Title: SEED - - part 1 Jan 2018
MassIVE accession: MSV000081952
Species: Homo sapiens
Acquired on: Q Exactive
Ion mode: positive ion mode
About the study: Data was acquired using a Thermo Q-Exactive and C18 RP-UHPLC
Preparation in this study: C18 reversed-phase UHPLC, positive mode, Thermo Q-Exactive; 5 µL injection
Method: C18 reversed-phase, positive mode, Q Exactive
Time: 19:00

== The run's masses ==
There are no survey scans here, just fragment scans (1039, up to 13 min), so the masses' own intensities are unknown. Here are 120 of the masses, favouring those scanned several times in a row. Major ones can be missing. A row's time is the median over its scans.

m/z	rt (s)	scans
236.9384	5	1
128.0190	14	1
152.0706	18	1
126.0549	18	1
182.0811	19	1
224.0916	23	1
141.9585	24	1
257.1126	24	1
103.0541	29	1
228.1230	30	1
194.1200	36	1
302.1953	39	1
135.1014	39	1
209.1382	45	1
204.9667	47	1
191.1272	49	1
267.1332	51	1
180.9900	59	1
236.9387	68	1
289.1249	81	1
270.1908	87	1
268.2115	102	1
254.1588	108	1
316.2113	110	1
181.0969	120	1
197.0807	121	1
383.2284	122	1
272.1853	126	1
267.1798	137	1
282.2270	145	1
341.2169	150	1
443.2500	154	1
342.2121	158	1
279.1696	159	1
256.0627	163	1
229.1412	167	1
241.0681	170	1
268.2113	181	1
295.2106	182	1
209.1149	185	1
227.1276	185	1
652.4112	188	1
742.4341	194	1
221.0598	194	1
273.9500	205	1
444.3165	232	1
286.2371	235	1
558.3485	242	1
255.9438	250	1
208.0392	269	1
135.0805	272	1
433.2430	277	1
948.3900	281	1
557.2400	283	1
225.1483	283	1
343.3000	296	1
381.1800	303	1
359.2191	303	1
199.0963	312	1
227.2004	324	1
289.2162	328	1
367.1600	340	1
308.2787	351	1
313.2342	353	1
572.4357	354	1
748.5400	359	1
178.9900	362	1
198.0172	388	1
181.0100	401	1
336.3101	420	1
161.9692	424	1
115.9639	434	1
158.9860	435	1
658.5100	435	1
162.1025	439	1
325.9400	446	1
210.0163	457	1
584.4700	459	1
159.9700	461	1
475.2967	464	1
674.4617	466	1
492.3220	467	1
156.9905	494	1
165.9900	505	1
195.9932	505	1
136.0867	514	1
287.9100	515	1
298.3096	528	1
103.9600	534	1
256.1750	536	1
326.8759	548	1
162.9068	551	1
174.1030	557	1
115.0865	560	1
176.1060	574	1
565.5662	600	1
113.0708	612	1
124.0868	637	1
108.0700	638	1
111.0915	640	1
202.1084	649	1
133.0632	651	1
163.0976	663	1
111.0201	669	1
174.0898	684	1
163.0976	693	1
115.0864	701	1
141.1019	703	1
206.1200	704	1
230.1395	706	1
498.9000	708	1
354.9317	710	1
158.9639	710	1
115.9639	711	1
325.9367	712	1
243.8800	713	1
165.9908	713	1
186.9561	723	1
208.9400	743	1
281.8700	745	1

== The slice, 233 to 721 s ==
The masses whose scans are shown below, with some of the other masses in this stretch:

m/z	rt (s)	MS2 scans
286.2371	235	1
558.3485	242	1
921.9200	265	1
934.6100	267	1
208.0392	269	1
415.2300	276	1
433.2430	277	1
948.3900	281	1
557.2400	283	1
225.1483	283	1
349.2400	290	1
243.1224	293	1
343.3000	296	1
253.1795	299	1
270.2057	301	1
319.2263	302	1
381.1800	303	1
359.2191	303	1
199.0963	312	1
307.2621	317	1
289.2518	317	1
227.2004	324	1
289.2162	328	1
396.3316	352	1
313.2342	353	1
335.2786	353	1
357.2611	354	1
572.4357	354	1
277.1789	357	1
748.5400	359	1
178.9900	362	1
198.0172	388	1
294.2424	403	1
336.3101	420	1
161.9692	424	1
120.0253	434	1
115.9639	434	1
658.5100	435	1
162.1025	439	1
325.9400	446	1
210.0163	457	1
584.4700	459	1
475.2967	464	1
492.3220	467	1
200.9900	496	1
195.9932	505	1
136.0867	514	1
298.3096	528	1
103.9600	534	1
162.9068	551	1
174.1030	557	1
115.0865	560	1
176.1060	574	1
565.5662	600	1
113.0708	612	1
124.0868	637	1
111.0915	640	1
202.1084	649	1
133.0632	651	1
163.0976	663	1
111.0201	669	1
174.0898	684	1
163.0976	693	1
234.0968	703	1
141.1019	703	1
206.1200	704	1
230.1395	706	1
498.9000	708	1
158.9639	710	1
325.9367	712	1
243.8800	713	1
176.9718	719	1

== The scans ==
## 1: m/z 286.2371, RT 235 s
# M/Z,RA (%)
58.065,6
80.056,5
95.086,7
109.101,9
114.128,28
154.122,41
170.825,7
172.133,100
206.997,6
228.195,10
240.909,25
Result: The ion is C16H32NO3+. (p = 0.99).
Peaks: m/z 58.065 C3H8N+ | m/z 95.086 C7H11+ | m/z 109.101 C8H13+ | m/z 114.128 C7H16N+ | m/z 154.122 C9H16NO+ | m/z 172.133 C9H18NO2+ | m/z 228.195 C13H26NO2+ (loss of C3H6O)

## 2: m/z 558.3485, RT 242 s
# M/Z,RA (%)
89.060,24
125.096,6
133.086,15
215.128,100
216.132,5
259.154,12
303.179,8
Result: C25H52NO12+; most likely C25H48O12 as [M+NH4]+. No structure assigned. (p = 0.98).
Peaks: m/z 89.060 C4H9O2+ | m/z 125.096 C8H13O+ | m/z 133.086 C6H13O3+ | m/z 215.128 C11H19O4+ | m/z 259.154 C13H23O5+ | m/z 303.179 C15H27O6+
Chance of each structure for C25H48O12 [M+NH4]+: 0.13 O=C(O)CCCCCCCC(=O)OCCOCCOCCOCCOCCOCCOCCOCCO (in silico) | 0.09 O=C(CCCCCCCC(=O)OCCOCCOCCOCCO)OCCOCCOCCOCCO (in silico) | 0.78 not listed

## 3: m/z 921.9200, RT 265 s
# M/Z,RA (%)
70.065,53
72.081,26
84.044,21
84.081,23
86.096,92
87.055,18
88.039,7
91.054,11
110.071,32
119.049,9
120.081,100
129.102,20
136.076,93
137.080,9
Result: Low-mass fragments fit 136.076 C8H10NO+, 120.081 C8H10N+, 110.071 C5H8N3+, 91.054 C7H7+, 88.039 C3H6NO2+, 87.055 C3H7N2O+, 86.096 C5H12N+, 84.081 C5H10N+, 84.044 C4H6NO+, 72.081 C4H10N+, 70.065 C4H8N+. No confident formula. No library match.

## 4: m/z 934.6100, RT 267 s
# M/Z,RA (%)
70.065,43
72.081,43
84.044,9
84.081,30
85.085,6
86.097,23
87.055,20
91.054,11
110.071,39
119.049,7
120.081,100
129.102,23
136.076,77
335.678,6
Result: Low-mass fragments fit 136.076 C8H10NO+, 120.081 C8H10N+, 110.071 C5H8N3+, 91.054 C7H7+, 87.055 C3H7N2O+, 86.097 C5H12N+, 84.081 C5H10N+, 84.044 C4H6NO+, 72.081 C4H10N+, 70.065 C4H8N+. No confident formula. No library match.

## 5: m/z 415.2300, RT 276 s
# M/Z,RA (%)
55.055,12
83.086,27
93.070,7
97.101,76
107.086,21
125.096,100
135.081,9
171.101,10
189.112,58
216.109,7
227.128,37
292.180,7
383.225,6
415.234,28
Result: The ion is C21H35O8+. (p = 0.96).
Peaks: m/z 55.055 C4H7+ | m/z 83.086 C6H11+ | m/z 93.070 C7H9+ | m/z 97.101 C7H13+ | m/z 107.086 C8H11+ | m/z 125.096 C8H13O+ | m/z 135.081 C9H11O+ | m/z 171.101 C9H15O3+ | m/z 189.112 C9H17O4+ | m/z 227.128 C12H19O4+ | m/z 415.234 precursor

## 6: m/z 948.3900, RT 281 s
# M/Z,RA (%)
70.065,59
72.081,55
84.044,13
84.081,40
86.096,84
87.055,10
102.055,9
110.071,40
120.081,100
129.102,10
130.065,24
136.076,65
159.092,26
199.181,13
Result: Low-mass fragments fit 159.092 C10H11N2+, 136.076 C8H10NO+, 130.065 C9H8N+, 129.102 C6H13N2O+, 120.081 C8H10N+, 110.071 C5H8N3+, 102.055 C4H8NO2+, 87.055 C3H7N2O+, 86.096 C5H12N+, 84.081 C5H10N+, 84.044 C4H6NO+, 72.081 C4H10N+, 70.065 C4H8N+. No confident formula. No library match.

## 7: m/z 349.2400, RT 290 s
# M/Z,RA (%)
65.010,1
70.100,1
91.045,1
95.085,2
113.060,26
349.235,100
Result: Candidate ion formulas, none certain: C18H37O4S+, score 0.58. If right, neutral C18H36O4S, [M+H]+. If C18H37O4S+: fragments: 113.060 C6H9O2+, 95.085 C7H11+. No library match.

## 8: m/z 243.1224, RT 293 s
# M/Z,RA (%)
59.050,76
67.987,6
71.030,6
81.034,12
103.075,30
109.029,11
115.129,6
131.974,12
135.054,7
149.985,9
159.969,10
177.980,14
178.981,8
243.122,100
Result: Tentative composition C12H19O5+. Another ion of the same compound would help confirm this. (p = 0.66).
Peaks: m/z 59.050 C3H7O+ | m/z 81.034 C5H5O+ | m/z 103.075 C5H11O2+ | m/z 109.029 C6H5O2+ | m/z 243.122 precursor

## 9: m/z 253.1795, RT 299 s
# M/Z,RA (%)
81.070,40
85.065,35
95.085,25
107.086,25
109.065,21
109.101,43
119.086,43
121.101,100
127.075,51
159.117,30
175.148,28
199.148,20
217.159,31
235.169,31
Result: C15H25O3+; most likely C15H24O3 as [M+H]+. No structure assigned. (p = 0.95).
Peaks: m/z 81.070 C6H9+ | m/z 85.065 C5H9O+ | m/z 95.085 C7H11+ | m/z 107.086 C8H11+ | m/z 109.065 C7H9O+ | m/z 109.101 C8H13+ | m/z 119.086 C9H11+ | m/z 121.101 C9H13+ | m/z 127.075 C7H11O2+ | m/z 159.117 C12H15+ | m/z 175.148 C13H19+ (loss of C2H6O3) | m/z 199.148 C15H19+ (loss of 3 H2O) | m/z 217.159 C15H21O+ (loss of 2 H2O) | m/z 235.169 C15H23O2+ (loss of H2O)
Chance of each structure for C15H24O3 [M+H]+: 0.15 tricinonoic acid, C=C(C=CC(CCC(C)=O)C(C)C)CCC(=O)O | 0.08 7-methylidene-10-oxo-4-propan-2-ylundec-5-enoic acid, C=C(C=CC(CCC(=O)O)C(C)C)CCC(C)=O | 0.77 not listed

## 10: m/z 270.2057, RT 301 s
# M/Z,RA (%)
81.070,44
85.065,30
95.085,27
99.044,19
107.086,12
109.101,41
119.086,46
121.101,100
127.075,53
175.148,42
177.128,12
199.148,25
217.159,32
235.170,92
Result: Appears at about the same time as scan 9, and the two masses fit one molecule, C15H24O3, as [M+H]+ there and [M+NH4]+ here. The ion is then C15H28NO3+.
Peaks: m/z 81.070 C6H9+ | m/z 85.065 C5H9O+ | m/z 95.085 C7H11+ | m/z 99.044 C5H7O2+ | m/z 107.086 C8H11+ | m/z 109.101 C8H13+ | m/z 119.086 C9H11+ | m/z 121.101 C9H13+ | m/z 127.075 C7H11O2+ | m/z 175.148 C13H19+ | m/z 177.128 C12H17O+ | m/z 199.148 C15H19+ | m/z 217.159 C15H21O+ (loss of 2 H2O + NH3) | m/z 235.170 C15H23O2+ (loss of H2O + NH3)

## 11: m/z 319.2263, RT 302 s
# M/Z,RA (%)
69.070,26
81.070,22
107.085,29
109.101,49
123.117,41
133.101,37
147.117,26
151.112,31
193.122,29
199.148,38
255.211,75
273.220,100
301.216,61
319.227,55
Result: The ion is C20H31O3+. (p = 1.00). Likely class: Prenol lipids.
Peaks: m/z 69.070 C5H9+ | m/z 81.070 C6H9+ | m/z 107.085 C8H11+ | m/z 109.101 C8H13+ | m/z 123.117 C9H15+ | m/z 133.101 C10H13+ | m/z 147.117 C11H15+ | m/z 151.112 C10H15O+ | m/z 193.122 C12H17O2+ | m/z 199.148 C15H19+ | m/z 255.211 C19H27+ (loss of CH2O2 + H2O) | m/z 273.220 C19H29O+ (loss of CH2O2) | m/z 301.216 C20H29O2+ (loss of H2O) | m/z 319.227 precursor

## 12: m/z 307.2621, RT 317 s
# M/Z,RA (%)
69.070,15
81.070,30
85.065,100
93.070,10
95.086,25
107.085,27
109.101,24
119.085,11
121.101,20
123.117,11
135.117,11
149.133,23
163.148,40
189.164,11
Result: The ion is C20H35O2+. (p = 1.00).
Peaks: m/z 69.070 C5H9+ | m/z 81.070 C6H9+ | m/z 85.065 C5H9O+ | m/z 93.070 C7H9+ | m/z 95.086 C7H11+ | m/z 107.085 C8H11+ | m/z 109.101 C8H13+ | m/z 119.085 C9H11+ | m/z 121.101 C9H13+ | m/z 123.117 C9H15+ | m/z 135.117 C10H15+ | m/z 149.133 C11H17+ | m/z 163.148 C12H19+ | m/z 189.164 C14H21+

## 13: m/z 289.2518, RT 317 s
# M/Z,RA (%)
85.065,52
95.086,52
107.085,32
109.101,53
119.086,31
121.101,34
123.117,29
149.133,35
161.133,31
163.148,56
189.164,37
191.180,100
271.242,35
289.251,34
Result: The ion is C20H33O+. (p = 1.00).
Peaks: m/z 85.065 C5H9O+ | m/z 95.086 C7H11+ | m/z 107.085 C8H11+ | m/z 109.101 C8H13+ | m/z 119.086 C9H11+ | m/z 121.101 C9H13+ | m/z 123.117 C9H15+ | m/z 149.133 C11H17+ | m/z 161.133 C12H17+ | m/z 163.148 C12H19+ | m/z 189.164 C14H21+ | m/z 191.180 C14H23+ (loss of C6H10O) | m/z 271.242 C20H31+ (loss of H2O) | m/z 289.251 precursor

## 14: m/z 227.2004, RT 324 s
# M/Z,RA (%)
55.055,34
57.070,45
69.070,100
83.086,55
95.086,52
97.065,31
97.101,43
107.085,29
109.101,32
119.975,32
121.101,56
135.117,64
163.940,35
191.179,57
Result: C14H27O2+; most likely C14H26O2 as [M+H]+. No structure assigned. (p = 0.94).
Peaks: m/z 55.055 C4H7+ | m/z 57.070 C4H9+ | m/z 69.070 C5H9+ | m/z 83.086 C6H11+ | m/z 95.086 C7H11+ | m/z 97.065 C6H9O+ | m/z 97.101 C7H13+ | m/z 107.085 C8H11+ | m/z 109.101 C8H13+ | m/z 121.101 C9H13+ | m/z 191.179 C14H23+ (loss of 2 H2O)

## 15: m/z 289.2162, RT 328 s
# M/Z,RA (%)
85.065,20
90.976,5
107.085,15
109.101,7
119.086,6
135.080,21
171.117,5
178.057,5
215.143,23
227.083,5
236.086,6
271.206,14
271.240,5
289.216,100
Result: Tentative composition C19H29O2+. (p = 0.64).
Peaks: m/z 85.065 C5H9O+ | m/z 107.085 C8H11+ | m/z 109.101 C8H13+ | m/z 119.086 C9H11+ | m/z 135.080 C9H11O+ | m/z 171.117 C13H15+ | m/z 215.143 C15H19O+ (loss of C4H10O) | m/z 271.206 C19H27O+ (loss of H2O) | m/z 289.216 precursor

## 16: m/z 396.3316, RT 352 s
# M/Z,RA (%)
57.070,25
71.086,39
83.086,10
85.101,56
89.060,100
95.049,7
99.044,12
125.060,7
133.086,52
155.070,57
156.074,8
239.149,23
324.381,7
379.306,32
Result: C20H46NO6+; most likely C20H42O6 as [M+NH4]+. No structure assigned. (p = 0.95). Likely class: Organooxygen compounds.
Peaks: m/z 57.070 C4H9+ | m/z 71.086 C5H11+ | m/z 83.086 C6H11+ | m/z 85.101 C6H13+ | m/z 89.060 C4H9O2+ | m/z 95.049 C6H7O+ | m/z 99.044 C5H7O2+ | m/z 125.060 C7H9O2+ | m/z 133.086 C6H13O3+ | m/z 155.070 C8H11O3+ | m/z 239.149 C10H23O6+ | m/z 379.306 C20H43O6+ (loss of NH3)
Chance of each structure for C20H42O6 [M+NH4]+: 0.52 2-[2-[2-[2-(2-decoxyethoxy)ethoxy]ethoxy]ethoxy]ethanol, CCCCCCCCCCOCCOCCOCCOCCOCCO | 0.06 CCCCC(C)CCCCOCCOCCOCCOCCOCCO | 0.05 CCCCCCC(C)CCOCCOCCOCCOCCOCCO | 0.04 CC(C)CCCCCCCOCCOCCOCCOCCOCCO | 0.04 CCCCCC(C)CCCOCCOCCOCCOCCOCCO | 0.29 not listed

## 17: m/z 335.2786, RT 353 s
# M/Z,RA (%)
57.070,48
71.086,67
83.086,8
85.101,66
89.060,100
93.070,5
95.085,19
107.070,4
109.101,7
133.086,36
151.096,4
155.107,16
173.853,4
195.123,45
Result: [M+H]+ of C18H38O5; a weak lead is 2-[2-[2-(2-decoxyethoxy)ethoxy]ethoxy]ethanol, CCCCCCCCCCOCCOCCOCCOCCO or something close to it. (p = 0.68).
Peaks: m/z 57.070 C4H9+ | m/z 71.086 C5H11+ | m/z 83.086 C6H11+ | m/z 85.101 C6H13+ | m/z 93.070 C7H9+ | m/z 95.085 C7H11+ | m/z 107.070 C4H11O3+ | m/z 109.101 C8H13+ | m/z 151.096 C6H15O4+ | m/z 155.107 C9H15O2+ | m/z 195.123 C8H19O5+

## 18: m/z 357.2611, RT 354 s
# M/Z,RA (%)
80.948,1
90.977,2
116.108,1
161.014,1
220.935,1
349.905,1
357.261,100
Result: Appears at about the same time as scan 17, and the two masses fit one molecule, C18H38O5, as [M+H]+ there and [M+Na]+ here. So this ion is probably C18H38NaO5+.

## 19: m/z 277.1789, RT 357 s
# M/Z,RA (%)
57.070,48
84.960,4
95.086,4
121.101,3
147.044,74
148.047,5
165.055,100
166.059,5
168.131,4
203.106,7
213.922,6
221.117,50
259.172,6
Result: The ion is C17H25O3+. (p = 1.00). Likely class: Cinnamic acids and derivatives.
Peaks: m/z 57.070 C4H9+ | m/z 147.044 C9H7O2+ | m/z 165.055 C9H9O3+ | m/z 203.106 C13H15O2+ (loss of C4H10O) | m/z 221.117 C13H17O3+ (loss of C4H8)

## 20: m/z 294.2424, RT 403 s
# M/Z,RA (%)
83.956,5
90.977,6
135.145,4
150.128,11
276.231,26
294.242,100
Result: The ion is C18H32NO2+. (p = 0.98).
Peaks: m/z 150.128 C10H16N+ | m/z 276.231 C18H30NO+ (loss of H2O) | m/z 294.242 precursor
Chance of each structure for C18H31NO2 [M+H]+: 0.08 7'-multijuguinol, CCCCCC(O)CCCCCCc1ccc(O)c(C)n1 | 0.04 8'-multijuguinol, CCCCC(O)CCCCCCCc1ccc(O)c(C)n1 | 0.88 not listed

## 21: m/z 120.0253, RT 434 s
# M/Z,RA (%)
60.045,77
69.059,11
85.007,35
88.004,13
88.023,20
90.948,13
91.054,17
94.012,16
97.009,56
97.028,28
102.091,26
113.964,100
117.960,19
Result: No confident formula. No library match.

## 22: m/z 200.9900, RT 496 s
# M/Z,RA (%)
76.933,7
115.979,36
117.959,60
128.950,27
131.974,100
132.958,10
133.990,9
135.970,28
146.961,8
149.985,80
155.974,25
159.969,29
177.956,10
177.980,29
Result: Likely inorganic or metal-containing ion. (p = 0.80)

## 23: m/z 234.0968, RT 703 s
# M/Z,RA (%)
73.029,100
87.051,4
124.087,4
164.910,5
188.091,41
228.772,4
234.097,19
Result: The ion is C9H16NO6+. (p = 0.99). Likely class: Carboxylic acids and derivatives.
Peaks: m/z 73.029 C3H5O2+ | m/z 188.091 C8H14NO4+ (loss of CH2O2) | m/z 234.097 precursor
Chance of each structure for C9H15NO6 [M+H]+: 0.42 2-[bis(2-formyloxyethyl)amino]ethyl formate, O=COCCN(CCOC=O)CCOC=O | 0.05 3-[bis(2-formyloxyethyl)amino]propanoic acid, O=COCCN(CCOC=O)CCC(=O)O | 0.04 3-[bis(2-carboxyethyl)amino]propanoic acid, O=C(O)CCN(CCC(=O)O)CCC(=O)O | 0.49 not listed

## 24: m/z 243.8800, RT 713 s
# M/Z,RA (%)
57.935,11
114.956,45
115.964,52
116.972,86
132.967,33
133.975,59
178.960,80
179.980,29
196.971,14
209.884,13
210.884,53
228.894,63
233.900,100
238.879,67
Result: Likely inorganic or metal-containing ion. (p = 0.80)

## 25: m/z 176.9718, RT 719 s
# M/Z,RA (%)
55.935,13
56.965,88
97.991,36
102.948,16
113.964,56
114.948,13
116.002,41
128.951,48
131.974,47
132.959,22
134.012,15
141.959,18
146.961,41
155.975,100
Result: Likely inorganic or metal-containing ion. (p = 0.80)

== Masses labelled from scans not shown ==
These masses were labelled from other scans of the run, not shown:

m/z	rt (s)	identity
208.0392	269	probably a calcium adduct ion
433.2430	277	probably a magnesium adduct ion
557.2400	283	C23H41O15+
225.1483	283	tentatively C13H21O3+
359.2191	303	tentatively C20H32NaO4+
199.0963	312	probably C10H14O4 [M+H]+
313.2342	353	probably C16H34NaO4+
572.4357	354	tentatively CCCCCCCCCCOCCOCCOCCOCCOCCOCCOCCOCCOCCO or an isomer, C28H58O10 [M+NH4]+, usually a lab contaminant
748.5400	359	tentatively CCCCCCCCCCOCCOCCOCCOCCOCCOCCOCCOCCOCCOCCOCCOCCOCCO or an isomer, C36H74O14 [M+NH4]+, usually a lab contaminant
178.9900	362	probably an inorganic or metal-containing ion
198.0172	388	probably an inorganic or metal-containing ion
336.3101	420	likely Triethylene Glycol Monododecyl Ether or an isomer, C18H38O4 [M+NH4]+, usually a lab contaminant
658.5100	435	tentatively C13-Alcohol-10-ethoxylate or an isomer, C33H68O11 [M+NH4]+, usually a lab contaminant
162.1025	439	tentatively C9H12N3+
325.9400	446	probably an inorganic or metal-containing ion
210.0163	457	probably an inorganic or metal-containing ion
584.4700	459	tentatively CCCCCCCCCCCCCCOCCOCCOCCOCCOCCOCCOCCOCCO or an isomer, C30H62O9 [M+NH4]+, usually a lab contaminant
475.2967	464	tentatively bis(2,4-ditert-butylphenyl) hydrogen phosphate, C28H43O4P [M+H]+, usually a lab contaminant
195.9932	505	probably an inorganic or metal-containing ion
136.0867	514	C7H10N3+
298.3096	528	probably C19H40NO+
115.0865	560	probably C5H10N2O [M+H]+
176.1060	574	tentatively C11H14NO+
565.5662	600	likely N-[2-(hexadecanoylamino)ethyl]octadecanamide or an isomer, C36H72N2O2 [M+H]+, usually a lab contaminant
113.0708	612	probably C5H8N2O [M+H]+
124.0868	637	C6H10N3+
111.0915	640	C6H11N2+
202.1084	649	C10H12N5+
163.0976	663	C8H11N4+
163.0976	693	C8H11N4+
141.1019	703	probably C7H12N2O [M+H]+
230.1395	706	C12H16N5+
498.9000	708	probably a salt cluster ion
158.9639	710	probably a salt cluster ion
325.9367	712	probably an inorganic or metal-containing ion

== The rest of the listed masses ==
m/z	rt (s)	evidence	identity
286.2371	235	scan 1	C16H32NO3+
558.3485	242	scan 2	probably C25H48O12 [M+NH4]+
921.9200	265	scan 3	unlabelled
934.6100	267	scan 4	unlabelled
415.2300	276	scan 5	C21H35O8+
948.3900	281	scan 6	unlabelled
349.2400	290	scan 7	unlabelled
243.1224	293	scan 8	tentatively C12H19O5+
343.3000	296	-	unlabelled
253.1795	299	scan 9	probably C15H24O3 [M+H]+
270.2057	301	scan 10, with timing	probably [M+NH4]+ of the molecule that gives 253.1795 (C15H24O3)
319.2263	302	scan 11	C20H31O3+
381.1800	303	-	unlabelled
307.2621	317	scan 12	C20H35O2+
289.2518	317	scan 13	C20H33O+
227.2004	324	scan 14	probably C14H26O2 [M+H]+
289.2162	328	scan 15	tentatively C19H29O2+
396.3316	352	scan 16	probably C20H42O6 [M+NH4]+
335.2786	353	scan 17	tentatively 2-[2-[2-(2-decoxyethoxy)ethoxy]ethoxy]ethanol or an isomer, C18H38O5 [M+H]+, usually a lab contaminant
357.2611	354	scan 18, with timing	probably [M+Na]+ of the molecule that gives 335.2786 (C18H38O5), usually a lab contaminant
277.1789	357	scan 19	C17H25O3+
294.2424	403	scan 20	C18H32NO2+
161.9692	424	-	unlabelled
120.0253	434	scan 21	unlabelled
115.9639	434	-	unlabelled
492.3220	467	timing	probably [M+NH4]+ of the molecule that gives 475.2967 (C28H43O4P), usually a lab contaminant
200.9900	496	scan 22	probably an inorganic or metal-containing ion
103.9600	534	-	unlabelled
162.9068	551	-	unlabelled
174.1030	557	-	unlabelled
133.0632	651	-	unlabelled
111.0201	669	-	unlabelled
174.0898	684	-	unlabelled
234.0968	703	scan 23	C9H16NO6+
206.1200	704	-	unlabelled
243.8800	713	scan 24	probably an inorganic or metal-containing ion
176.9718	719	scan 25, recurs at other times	probably an inorganic or metal-containing ion (perhaps background, or a peak's tail)

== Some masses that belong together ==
- At 299 s, 2 masses probably come from one molecule, C15H24O3: 253.1795 [M+H]+ and 270.2057 [M+NH4]+.
- At 353 s, 2 masses probably come from one molecule, tentatively 2-[2-[2-(2-decoxyethoxy)ethoxy]ethoxy]ethanol or an isomer (C18H38O5), usually a lab contaminant: 335.2786 [M+H]+ and 357.2611 [M+Na]+.
- At 464 s, 2 masses probably come from one molecule, tentatively bis(2,4-ditert-butylphenyl) hydrogen phosphate (C28H43O4P), usually a lab contaminant: 475.2967 [M+H]+ and 492.3220 [M+NH4]+.